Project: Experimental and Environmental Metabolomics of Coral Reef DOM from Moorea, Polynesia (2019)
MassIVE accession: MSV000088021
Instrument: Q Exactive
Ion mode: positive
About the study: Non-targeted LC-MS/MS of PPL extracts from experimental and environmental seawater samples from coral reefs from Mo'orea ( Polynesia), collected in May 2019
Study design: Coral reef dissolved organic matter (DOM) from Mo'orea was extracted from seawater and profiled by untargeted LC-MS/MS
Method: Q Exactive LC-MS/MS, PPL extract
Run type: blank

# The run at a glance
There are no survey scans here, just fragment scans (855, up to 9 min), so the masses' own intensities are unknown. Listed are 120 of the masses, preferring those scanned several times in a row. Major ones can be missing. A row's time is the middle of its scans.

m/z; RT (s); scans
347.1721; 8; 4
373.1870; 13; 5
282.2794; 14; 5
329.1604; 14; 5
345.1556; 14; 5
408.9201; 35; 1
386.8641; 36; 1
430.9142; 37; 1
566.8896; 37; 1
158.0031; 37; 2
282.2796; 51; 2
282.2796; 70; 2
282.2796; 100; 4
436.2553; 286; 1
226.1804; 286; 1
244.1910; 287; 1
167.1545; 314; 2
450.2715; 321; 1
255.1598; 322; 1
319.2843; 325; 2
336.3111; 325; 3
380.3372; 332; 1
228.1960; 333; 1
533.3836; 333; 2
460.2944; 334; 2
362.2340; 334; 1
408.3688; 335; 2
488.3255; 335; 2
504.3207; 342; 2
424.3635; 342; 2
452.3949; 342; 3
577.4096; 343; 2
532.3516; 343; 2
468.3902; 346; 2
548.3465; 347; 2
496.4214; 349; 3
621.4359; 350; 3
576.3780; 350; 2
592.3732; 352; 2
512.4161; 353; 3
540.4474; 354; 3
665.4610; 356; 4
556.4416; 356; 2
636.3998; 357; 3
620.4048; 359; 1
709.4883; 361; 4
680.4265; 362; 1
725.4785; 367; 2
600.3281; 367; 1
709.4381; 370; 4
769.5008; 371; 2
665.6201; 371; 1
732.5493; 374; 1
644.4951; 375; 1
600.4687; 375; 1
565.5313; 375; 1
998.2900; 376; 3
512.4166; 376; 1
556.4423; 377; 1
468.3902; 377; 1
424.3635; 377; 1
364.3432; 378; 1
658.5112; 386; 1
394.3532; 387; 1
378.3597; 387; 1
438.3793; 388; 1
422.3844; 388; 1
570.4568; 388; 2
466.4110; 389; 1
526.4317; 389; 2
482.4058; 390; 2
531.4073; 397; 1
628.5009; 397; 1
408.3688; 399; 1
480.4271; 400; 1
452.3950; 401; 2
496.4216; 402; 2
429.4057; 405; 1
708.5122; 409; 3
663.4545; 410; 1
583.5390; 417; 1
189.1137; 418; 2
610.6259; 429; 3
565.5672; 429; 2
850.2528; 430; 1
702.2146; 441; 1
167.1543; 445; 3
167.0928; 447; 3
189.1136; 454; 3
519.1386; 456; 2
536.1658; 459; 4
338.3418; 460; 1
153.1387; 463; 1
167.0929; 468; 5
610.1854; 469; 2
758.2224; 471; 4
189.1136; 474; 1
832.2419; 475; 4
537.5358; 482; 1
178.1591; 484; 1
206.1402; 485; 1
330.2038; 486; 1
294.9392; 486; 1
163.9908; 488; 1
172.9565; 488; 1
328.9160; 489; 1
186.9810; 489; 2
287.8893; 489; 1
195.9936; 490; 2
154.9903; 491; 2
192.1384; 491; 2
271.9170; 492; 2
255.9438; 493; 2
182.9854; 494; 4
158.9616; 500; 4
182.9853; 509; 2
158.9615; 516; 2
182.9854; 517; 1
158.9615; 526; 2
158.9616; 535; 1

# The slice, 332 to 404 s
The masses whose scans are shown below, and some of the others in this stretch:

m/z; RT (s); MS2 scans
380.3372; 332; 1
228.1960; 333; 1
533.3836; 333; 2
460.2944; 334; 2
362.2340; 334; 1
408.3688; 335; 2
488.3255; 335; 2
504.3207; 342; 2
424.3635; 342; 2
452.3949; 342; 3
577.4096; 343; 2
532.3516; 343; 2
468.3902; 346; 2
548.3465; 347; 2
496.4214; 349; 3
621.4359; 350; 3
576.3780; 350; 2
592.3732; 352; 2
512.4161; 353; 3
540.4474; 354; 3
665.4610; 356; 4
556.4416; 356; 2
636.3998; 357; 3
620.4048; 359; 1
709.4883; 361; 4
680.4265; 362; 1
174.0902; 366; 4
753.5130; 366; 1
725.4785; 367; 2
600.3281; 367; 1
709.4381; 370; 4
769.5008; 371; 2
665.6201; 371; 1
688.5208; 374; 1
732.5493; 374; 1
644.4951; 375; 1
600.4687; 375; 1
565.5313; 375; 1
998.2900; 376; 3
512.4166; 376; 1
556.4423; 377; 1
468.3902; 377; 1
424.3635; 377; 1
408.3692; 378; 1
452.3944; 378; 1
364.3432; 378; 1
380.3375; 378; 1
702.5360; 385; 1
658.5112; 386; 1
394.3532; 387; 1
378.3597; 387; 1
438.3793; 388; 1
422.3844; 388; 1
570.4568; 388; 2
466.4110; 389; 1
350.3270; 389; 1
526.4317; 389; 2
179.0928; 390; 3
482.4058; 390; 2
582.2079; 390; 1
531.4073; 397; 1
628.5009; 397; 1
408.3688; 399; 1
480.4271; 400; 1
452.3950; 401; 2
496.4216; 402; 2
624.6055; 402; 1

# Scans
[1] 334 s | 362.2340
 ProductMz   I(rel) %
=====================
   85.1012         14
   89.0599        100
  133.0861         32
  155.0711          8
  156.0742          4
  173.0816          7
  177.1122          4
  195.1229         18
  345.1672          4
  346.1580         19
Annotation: Fragments with one fitting formula: 89.0599 C4H9O2+, 85.1012 C6H13+. Commonly read as 89.0599 (polyethylene glycol unit), though other structures fit. Formula: undetermined. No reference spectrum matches.

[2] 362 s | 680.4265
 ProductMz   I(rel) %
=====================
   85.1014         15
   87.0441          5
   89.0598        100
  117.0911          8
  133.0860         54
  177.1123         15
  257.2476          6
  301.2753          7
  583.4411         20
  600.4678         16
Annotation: Tentatively CCCCCCCCCCCCOCCOCCOCCOCCOCCOCCOCCOCCOCCOS(=O)(=O)O or a related isomer (C30H62O13S, [M+NH4]+). Class: Organic sulfuric acids and derivatives.
Annotated peaks:
  85.1014: C6H13+
  87.0441: C4H7O2+
  89.0598: C4H9O2+
  117.0911: C6H13O2+
  133.0860: C6H13O3+
  177.1123: C8H17O4+
  257.2476: C16H33O2+
  301.2753: C18H37O3+
  583.4411: C30H63O10+

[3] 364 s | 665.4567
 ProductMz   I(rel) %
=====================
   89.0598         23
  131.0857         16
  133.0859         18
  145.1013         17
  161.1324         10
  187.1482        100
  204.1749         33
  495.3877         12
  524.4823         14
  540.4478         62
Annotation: Fragments with one fitting formula: 89.0598 C4H9O2+. Commonly read as 89.0598 (polyethylene glycol unit), though other structures fit. Formula: undetermined. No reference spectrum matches.

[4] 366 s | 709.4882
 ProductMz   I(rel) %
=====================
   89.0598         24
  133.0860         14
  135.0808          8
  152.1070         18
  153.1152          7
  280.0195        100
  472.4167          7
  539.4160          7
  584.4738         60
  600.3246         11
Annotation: Fragments with one fitting formula: 89.0598 C4H9O2+. Commonly read as 89.0598 (polyethylene glycol unit), though other structures fit. Formula: undetermined. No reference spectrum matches.

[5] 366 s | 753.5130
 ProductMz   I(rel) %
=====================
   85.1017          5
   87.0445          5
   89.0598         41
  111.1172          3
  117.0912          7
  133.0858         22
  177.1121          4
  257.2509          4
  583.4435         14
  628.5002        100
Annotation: Fragments with one fitting formula: 89.0598 C4H9O2+, 85.1017 C6H13+. Commonly read as 89.0598 (polyethylene glycol unit), though other structures fit. Formula: undetermined. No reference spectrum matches.

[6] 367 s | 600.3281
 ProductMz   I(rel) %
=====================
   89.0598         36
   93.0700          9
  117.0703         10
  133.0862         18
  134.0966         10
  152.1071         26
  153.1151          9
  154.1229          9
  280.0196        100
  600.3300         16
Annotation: Fragments with one fitting formula: 134.0966 C9H12N+, 117.0703 C9H9+, 89.0598 C4H9O2+. Commonly read as 89.0598 (polyethylene glycol unit), though other structures fit. Ranked ion formulas (unconfirmed): C30H51NO9P+, score 0.14. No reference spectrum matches.

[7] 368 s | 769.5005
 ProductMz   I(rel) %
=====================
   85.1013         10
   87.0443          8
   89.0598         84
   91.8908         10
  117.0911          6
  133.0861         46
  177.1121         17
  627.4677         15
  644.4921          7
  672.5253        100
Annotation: Fragments with one fitting formula: 89.0598 C4H9O2+, 87.0443 C4H7O2+, 85.1013 C6H13+. Commonly read as 89.0598 (polyethylene glycol unit), though other structures fit. Formula: undetermined. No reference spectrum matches.

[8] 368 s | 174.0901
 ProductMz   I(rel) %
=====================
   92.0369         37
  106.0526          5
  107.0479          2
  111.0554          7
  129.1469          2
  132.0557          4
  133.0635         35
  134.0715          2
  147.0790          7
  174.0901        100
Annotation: Neutral losses: HCN to 147.0790. Formula: undetermined. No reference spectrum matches.

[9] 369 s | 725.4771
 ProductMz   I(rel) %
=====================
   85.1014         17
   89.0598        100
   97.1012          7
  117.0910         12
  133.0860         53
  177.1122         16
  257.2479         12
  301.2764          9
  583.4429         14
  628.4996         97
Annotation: Fragments with one fitting formula: 97.1012 C7H13+, 89.0598 C4H9O2+, 85.1014 C6H13+. Commonly read as 89.0598 (polyethylene glycol unit), though other structures fit. Formula: undetermined. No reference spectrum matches.

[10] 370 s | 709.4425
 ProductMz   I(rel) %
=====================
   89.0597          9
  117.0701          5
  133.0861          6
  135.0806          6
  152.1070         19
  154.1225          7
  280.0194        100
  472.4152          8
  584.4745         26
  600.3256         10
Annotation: Fragments with one fitting formula: 117.0701 C9H9+, 89.0597 C4H9O2+. Formula: undetermined. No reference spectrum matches.

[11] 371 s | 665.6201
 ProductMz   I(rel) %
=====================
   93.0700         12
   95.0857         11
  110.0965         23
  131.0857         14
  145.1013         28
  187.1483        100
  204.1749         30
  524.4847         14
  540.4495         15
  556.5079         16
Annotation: Fragments with one fitting formula: 145.1013 C11H13+, 131.0857 C10H11+, 95.0857 C7H11+, 93.0700 C7H9+. Ranked ion formulas (unconfirmed): C41H81N2O4+, score 0.16. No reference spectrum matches.

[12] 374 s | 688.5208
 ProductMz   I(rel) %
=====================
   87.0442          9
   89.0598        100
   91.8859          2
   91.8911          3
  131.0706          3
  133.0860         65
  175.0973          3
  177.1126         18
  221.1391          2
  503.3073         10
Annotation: C34H74NO12+; most likely C34H70O12 as [M+NH4]+. No structure assigned. Class: Organooxygen compounds.
Annotated peaks:
  87.0442: C4H7O2+
  89.0598: C4H9O2+
  133.0860: C6H13O3+
  177.1126: C8H17O4+
  503.3073: C22H47O12+
Possible structures for C34H70O12 [M+NH4]+ (probability):
  CCCCCCCCCCCCOCCOCCOCCOCCOCCOCCOCCOCCOCCOCCOCCO, p=0.36
  CCCCCCCCCCC(C)OCCOCCOCCOCCOCCOCCOCCOCCOCCOCCOCCO (in silico), p=0.04
  something else, p=0.60

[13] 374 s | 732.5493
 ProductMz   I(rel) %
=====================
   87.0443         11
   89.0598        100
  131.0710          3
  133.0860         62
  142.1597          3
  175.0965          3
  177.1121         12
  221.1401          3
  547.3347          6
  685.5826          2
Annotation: Tentatively CCCCCCCCCCCCOCCOCCOCCOCCOCCOCCOCCOCCOCCOCCOCCOCCO or a related isomer (C36H74O13, [M+NH4]+). Class: Organooxygen compounds.
Annotated peaks:
  87.0443: C4H7O2+
  89.0598: C4H9O2+
  133.0860: C6H13O3+
  177.1121: C8H17O4+
  547.3347: C24H51O13+

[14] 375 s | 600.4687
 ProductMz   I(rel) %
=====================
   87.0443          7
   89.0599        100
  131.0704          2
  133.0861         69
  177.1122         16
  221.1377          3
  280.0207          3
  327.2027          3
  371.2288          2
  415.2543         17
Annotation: [M+NH4]+ of C30H62O10; probably Polidocanol, CCCCCCCCCCCCOCCOCCOCCOCCOCCOCCOCCOCCOCCO or a near isomer. Class: Organooxygen compounds.
Annotated peaks:
  87.0443: C4H7O2+
  89.0599: C4H9O2+
  133.0861: C6H13O3+
  177.1122: C8H17O4+
  415.2543: C18H39O10+

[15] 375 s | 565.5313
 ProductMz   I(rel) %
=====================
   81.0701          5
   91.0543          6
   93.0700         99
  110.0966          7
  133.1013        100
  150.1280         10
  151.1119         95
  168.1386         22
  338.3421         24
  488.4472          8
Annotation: Fragments with one fitting formula: 150.1280 C10H16N+, 110.0966 C7H12N+, 93.0700 C7H9+. Ranked ion formulas (unconfirmed): C35H69N2O3+, score 0.28. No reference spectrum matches.

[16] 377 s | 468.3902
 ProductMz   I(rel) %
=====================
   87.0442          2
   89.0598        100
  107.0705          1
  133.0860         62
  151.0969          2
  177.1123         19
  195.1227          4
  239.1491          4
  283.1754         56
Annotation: C24H54NO7+; most likely C24H50O7 as [M+NH4]+. No structure assigned. Class: Organooxygen compounds.
Annotated peaks:
  195.1227: C8H19O5+
  283.1754: C12H27O7+
Possible structures for C24H50O7 [M+NH4]+ (probability):
  Hexaethylene glycol monododecyl ether, CCCCCCCCCCCCOCCOCCOCCOCCOCCOCCO, p=0.14
  CCCCCCCCCCC(C)OCCOCCOCCOCCOCCOCCO (in silico), p=0.10
  CC(C)CC(C)CC(CC(C)C)OCCOCCOCCOCCOCCOCCO, p=0.05
  something else, p=0.71

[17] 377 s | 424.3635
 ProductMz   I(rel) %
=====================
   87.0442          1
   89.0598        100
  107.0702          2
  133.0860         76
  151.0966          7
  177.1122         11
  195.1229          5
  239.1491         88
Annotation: [M+NH4]+ of C22H46O6; probably Laureth-5, CCCCCCCCCCCCOCCOCCOCCOCCOCCO or a near isomer. Class: Organooxygen compounds.
Annotated peaks:
  151.0966: C6H15O4+
  195.1229: C8H19O5+
  239.1491: C10H23O6+
Possible structures for C22H46O6 [M+NH4]+ (probability):
  Laureth-5, CCCCCCCCCCCCOCCOCCOCCOCCOCCO, p=0.49
  CCCCCCCCCCC(C)OCCOCCOCCOCCOCCO, p=0.17
  CCCCCCCCCC(CC)OCCOCCOCCOCCOCCO, p=0.09
  CCCCCCCC(CCCC)OCCOCCOCCOCCOCCO, p=0.04
  something else, p=0.21

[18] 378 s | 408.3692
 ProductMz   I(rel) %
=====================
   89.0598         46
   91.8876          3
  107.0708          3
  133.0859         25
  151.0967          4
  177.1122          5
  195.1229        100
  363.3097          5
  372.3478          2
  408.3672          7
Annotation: C22H50NO5+; most likely C22H46O5 as [M+NH4]+. No structure assigned. Class: Organooxygen compounds.
Annotated peaks:
  195.1229: C8H19O5+
  363.3097: C20H43O5+
  408.3672: C22H50NO5+ (precursor)
Possible structures for C22H46O5 [M+NH4]+ (probability):
  2-[2-[2-(2-tetradecoxyethoxy)ethoxy]ethoxy]ethanol, CCCCCCCCCCCCCCOCCOCCOCCOCCO, p=0.30
  CCCCCCCCCCCCC(C)OCCOCCOCCOCCO (in silico), p=0.03
  something else, p=0.67

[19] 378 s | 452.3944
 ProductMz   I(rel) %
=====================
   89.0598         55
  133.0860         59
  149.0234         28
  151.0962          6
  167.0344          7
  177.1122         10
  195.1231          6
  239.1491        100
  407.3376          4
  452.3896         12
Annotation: [M+NH4]+ of C24H50O6; probably CCCCCCCCCCCCCCOCCOCCOCCOCCOCCO or a near isomer. Class: Organooxygen compounds.
Annotated peaks:
  151.0962: C6H15O4+
  195.1231: C8H19O5+
  239.1491: C10H23O6+
  407.3376: C22H47O6+

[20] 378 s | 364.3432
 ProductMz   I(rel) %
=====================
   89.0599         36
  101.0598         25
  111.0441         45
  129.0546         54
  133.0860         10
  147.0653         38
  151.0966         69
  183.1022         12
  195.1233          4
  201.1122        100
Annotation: Best ion formula, uncertain: C20H46NO4+.

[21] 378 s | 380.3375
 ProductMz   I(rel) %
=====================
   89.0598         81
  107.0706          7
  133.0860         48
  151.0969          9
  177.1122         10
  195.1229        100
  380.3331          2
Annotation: Tentatively 3,6,9,12-Tetraoxatetracosan-1-ol, CCCCCCCCCCCCOCCOCCOCCOCCO or a related isomer (C20H42O5, [M+NH4]+). Class: Organooxygen compounds.
Annotated peaks:
  107.0706: C4H11O3+
  151.0969: C6H15O4+
  195.1229: C8H19O5+
  380.3331: C20H46NO5+ (precursor)

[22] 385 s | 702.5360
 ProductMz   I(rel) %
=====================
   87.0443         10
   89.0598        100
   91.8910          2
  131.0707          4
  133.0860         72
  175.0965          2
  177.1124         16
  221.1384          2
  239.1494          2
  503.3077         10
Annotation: Best ion formula, uncertain: C35H76NO12+.
Annotated peaks:
  87.0443: C4H7O2+
  89.0598: C4H9O2+
  133.0860: C6H13O3+
  177.1124: C8H17O4+
  503.3077: C22H47O12+
Possible structures for C35H72O12 [M+NH4]+ (probability):
  CCCCCCCCCCCCCOCCOCCOCCOCCOCCOCCOCCOCCOCCOCCOCCO, p=0.41
  something else, p=0.59

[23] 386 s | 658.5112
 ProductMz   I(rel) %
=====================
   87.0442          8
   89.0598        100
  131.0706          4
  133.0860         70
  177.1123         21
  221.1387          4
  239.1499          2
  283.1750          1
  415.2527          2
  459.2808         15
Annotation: C33H72NO11+; most likely C33H68O11 as [M+NH4]+. No structure assigned. Class: Organooxygen compounds.
Annotated peaks:
  87.0442: C4H7O2+
  89.0598: C4H9O2+
  131.0706: C6H11O3+
  133.0860: C6H13O3+
  177.1123: C8H17O4+
  459.2808: C20H43O11+
Possible structures for C33H68O11 [M+NH4]+ (probability):
  C13-Alcohol-10-ethoxylate, CCCCCCCCCCCCCOCCOCCOCCOCCOCCOCCOCCOCCOCCOCCO, p=0.23
  CCCCCCCCCCCC(C)OCCOCCOCCOCCOCCOCCOCCOCCOCCOCCO, p=0.20
  CC(C)CCCCCCCCCCOCCOCCOCCOCCOCCOCCOCCOCCOCCOCCO, p=0.05
  something else, p=0.52

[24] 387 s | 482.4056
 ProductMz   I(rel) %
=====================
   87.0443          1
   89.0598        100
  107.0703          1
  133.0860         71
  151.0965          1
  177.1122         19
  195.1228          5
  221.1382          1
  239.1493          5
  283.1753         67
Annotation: C25H56NO7+; most likely C25H52O7 as [M+NH4]+. No structure assigned.
Annotated peaks:
  195.1228: C8H19O5+
  239.1493: C10H23O6+
  283.1753: C12H27O7+
Possible structures for C25H52O7 [M+NH4]+ (probability):
  CCCCCCCCCCCCCOCCOCCOCCOCCOCCOCCO, p=0.13
  CCCCCCCCCCCC(C)OCCOCCOCCOCCOCCOCCO (in silico), p=0.07
  something else, p=0.80

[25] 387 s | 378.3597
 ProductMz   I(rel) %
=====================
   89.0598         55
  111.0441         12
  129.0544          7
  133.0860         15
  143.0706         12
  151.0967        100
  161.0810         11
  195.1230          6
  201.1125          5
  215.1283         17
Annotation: C21H48NO4+; most likely C21H44O4 as [M+NH4]+. No structure assigned. This scan alone may not settle the call.
Annotated peaks:
  151.0967: C6H15O4+
Possible structures for C21H44O4 [M+NH4]+ (probability):
  2-[2-(2-pentadecoxyethoxy)ethoxy]ethanol, CCCCCCCCCCCCCCCOCCOCCOCCO, p=0.22
  something else, p=0.78

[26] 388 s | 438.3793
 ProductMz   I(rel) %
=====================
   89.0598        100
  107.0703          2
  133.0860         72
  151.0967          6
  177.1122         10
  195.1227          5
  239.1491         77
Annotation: C23H52NO6+; most likely C23H48O6 as [M+NH4]+. No structure assigned. Class: Organooxygen compounds.
Annotated peaks:
  151.0967: C6H15O4+
  195.1227: C8H19O5+
  239.1491: C10H23O6+
Possible structures for C23H48O6 [M+NH4]+ (probability):
  2-[2-[2-[2-(2-tridecoxyethoxy)ethoxy]ethoxy]ethoxy]ethanol, CCCCCCCCCCCCCOCCOCCOCCOCCOCCO, p=0.20
  CCCCCCCCCCCC(C)OCCOCCOCCOCCOCCO (in silico), p=0.11
  something else, p=0.69

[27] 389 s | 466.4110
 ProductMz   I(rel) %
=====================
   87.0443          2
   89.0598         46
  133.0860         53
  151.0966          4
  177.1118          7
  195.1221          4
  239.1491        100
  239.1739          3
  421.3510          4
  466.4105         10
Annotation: C25H56NO6+; most likely C25H52O6 as [M+NH4]+. No structure assigned.
Annotated peaks:
  151.0966: C6H15O4+
  239.1491: C10H23O6+
  466.4105: C25H56NO6+ (precursor)
Possible structures for C25H52O6 [M+NH4]+ (probability):
  CCCCCCCCCCCCCCCOCCOCCOCCOCCOCCO, p=0.29
  CCCCCCCCCCCCCC(C)OCCOCCOCCOCCOCCO (in silico), p=0.06
  something else, p=0.65

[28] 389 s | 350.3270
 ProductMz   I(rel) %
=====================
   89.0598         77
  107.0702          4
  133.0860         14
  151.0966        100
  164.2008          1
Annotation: [M+NH4]+ of C19H40O4; probably 2-[2-(2-tridecoxyethoxy)ethoxy]ethanol, CCCCCCCCCCCCCOCCOCCOCCO or a near isomer. Class: Organooxygen compounds.
Annotated peaks:
  107.0702: C4H11O3+
  151.0966: C6H15O4+

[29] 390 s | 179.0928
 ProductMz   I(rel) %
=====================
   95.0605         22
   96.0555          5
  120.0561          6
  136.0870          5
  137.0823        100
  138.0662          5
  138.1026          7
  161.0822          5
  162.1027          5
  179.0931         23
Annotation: C8H11N4O+; most likely C8H10N4O as [M+H]+. No structure assigned.
Annotated peaks:
  95.0605: C5H7N2+
  96.0555: C4H6N3+
  120.0561: C6H6N3+
  136.0870: C7H10N3+
  137.0823: C6H9N4+
  138.0662: C6H8N3O+
  161.0822: C8H9N4+
  179.0931: C8H11N4O+ (precursor)
Possible structures for C8H10N4O [M+H]+ (probability):
  CC(=O)Nc1c(C#N)c(C)nn1C (in silico), p=0.11
  something else, p=0.89

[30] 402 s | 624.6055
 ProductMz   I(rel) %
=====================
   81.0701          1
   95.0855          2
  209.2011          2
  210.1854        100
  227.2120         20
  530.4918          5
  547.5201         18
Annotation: Ranked ion formulas (unconfirmed): C43H78NO+, score 0.20. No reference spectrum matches.

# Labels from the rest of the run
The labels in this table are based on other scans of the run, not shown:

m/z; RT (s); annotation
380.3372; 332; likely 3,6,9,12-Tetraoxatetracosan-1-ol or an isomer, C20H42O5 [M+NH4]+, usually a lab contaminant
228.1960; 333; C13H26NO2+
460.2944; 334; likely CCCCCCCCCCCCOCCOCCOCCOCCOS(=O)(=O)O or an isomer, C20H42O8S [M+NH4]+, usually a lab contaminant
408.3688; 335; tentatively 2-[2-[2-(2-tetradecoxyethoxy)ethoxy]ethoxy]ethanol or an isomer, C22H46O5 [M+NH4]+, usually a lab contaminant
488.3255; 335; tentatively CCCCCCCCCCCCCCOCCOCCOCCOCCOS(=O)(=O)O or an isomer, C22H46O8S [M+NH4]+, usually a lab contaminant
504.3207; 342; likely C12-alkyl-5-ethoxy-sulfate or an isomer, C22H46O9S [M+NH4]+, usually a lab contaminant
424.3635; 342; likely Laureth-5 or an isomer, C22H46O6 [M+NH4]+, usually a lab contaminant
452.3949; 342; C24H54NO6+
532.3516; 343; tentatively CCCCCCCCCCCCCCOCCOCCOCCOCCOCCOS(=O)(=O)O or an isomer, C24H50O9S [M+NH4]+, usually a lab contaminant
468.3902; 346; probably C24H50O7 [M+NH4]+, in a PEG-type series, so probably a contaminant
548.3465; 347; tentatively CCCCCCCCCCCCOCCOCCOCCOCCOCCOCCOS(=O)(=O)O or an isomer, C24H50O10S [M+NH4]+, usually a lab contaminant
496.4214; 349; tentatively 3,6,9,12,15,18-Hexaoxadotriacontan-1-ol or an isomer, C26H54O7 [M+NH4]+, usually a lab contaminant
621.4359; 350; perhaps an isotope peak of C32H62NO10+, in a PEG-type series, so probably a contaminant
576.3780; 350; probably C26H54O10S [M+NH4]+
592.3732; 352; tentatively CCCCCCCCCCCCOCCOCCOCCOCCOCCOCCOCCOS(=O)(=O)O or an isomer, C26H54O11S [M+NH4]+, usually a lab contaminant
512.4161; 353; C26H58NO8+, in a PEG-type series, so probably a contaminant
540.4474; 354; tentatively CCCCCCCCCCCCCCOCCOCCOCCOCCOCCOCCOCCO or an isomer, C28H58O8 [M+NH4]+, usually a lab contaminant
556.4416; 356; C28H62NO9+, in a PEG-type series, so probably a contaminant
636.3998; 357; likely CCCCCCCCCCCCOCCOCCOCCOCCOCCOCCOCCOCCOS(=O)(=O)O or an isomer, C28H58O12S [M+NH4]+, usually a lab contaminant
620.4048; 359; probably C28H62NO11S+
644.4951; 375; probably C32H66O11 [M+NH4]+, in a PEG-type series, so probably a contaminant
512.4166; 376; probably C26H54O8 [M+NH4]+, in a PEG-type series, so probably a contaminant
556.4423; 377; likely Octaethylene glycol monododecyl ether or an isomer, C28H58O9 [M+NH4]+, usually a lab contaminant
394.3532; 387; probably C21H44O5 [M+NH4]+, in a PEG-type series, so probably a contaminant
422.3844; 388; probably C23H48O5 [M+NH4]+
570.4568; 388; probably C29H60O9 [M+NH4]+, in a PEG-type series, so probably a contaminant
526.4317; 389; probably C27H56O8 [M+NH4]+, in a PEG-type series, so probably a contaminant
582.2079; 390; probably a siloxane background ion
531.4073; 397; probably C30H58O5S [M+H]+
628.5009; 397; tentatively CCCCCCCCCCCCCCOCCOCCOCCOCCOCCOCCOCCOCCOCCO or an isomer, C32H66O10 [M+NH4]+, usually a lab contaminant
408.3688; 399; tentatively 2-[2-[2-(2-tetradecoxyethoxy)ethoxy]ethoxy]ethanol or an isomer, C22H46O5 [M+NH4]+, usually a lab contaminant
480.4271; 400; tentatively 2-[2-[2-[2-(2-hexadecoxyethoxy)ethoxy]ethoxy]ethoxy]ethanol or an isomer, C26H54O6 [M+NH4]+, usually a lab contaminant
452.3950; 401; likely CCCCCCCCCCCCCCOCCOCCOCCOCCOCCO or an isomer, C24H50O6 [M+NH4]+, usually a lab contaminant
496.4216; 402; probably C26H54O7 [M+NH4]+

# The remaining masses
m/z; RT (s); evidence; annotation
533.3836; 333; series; likely a PEG-type polymer or detergent, one of a series 44.026 Da apart in neutral mass
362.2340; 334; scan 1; unlabelled
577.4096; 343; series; likely a PEG-type polymer or detergent, one of a series 44.026 Da apart in neutral mass
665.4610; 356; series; likely a PEG-type polymer or detergent, one of a series 44.026 Da apart in neutral mass
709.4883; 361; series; likely a PEG-type polymer or detergent, one of a series 44.026 Da apart in neutral mass
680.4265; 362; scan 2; tentatively CCCCCCCCCCCCOCCOCCOCCOCCOCCOCCOCCOCCOCCOS(=O)(=O)O or an isomer, C30H62O13S [M+NH4]+, usually a lab contaminant
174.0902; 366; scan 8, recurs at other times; unlabelled (perhaps background, or a peak's tail)
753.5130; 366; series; likely a PEG-type polymer or detergent, one of a series 44.026 Da apart in neutral mass
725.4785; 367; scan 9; unlabelled
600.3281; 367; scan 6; unlabelled
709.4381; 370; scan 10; unlabelled
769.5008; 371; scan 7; unlabelled
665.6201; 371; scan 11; unlabelled
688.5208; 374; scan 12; probably C34H70O12 [M+NH4]+, in a PEG-type series, so probably a contaminant
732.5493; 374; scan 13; tentatively CCCCCCCCCCCCOCCOCCOCCOCCOCCOCCOCCOCCOCCOCCOCCOCCO or an isomer, C36H74O13 [M+NH4]+, usually a lab contaminant
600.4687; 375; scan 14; likely Polidocanol or an isomer, C30H62O10 [M+NH4]+, usually a lab contaminant
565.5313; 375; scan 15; unlabelled
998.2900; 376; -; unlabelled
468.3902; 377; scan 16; probably C24H50O7 [M+NH4]+, in a PEG-type series, so probably a contaminant
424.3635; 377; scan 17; likely Laureth-5 or an isomer, C22H46O6 [M+NH4]+, usually a lab contaminant
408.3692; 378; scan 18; probably C22H46O5 [M+NH4]+
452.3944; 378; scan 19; likely CCCCCCCCCCCCCCOCCOCCOCCOCCOCCO or an isomer, C24H50O6 [M+NH4]+, usually a lab contaminant
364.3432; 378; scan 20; tentatively C20H46NO4+
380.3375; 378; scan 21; tentatively 3,6,9,12-Tetraoxatetracosan-1-ol or an isomer, C20H42O5 [M+NH4]+, usually a lab contaminant
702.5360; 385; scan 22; tentatively C35H76NO12+
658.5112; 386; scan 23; probably C33H68O11 [M+NH4]+
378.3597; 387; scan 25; probably C21H44O4 [M+NH4]+
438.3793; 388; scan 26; probably C23H48O6 [M+NH4]+, in a PEG-type series, so probably a contaminant
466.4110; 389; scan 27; probably C25H52O6 [M+NH4]+
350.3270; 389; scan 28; likely 2-[2-(2-tridecoxyethoxy)ethoxy]ethanol or an isomer, C19H40O4 [M+NH4]+, usually a lab contaminant
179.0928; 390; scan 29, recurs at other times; probably C8H10N4O [M+H]+ (perhaps background, or a peak's tail)
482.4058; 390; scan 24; probably C25H52O7 [M+NH4]+, in a PEG-type series, so probably a contaminant
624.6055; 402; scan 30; unlabelled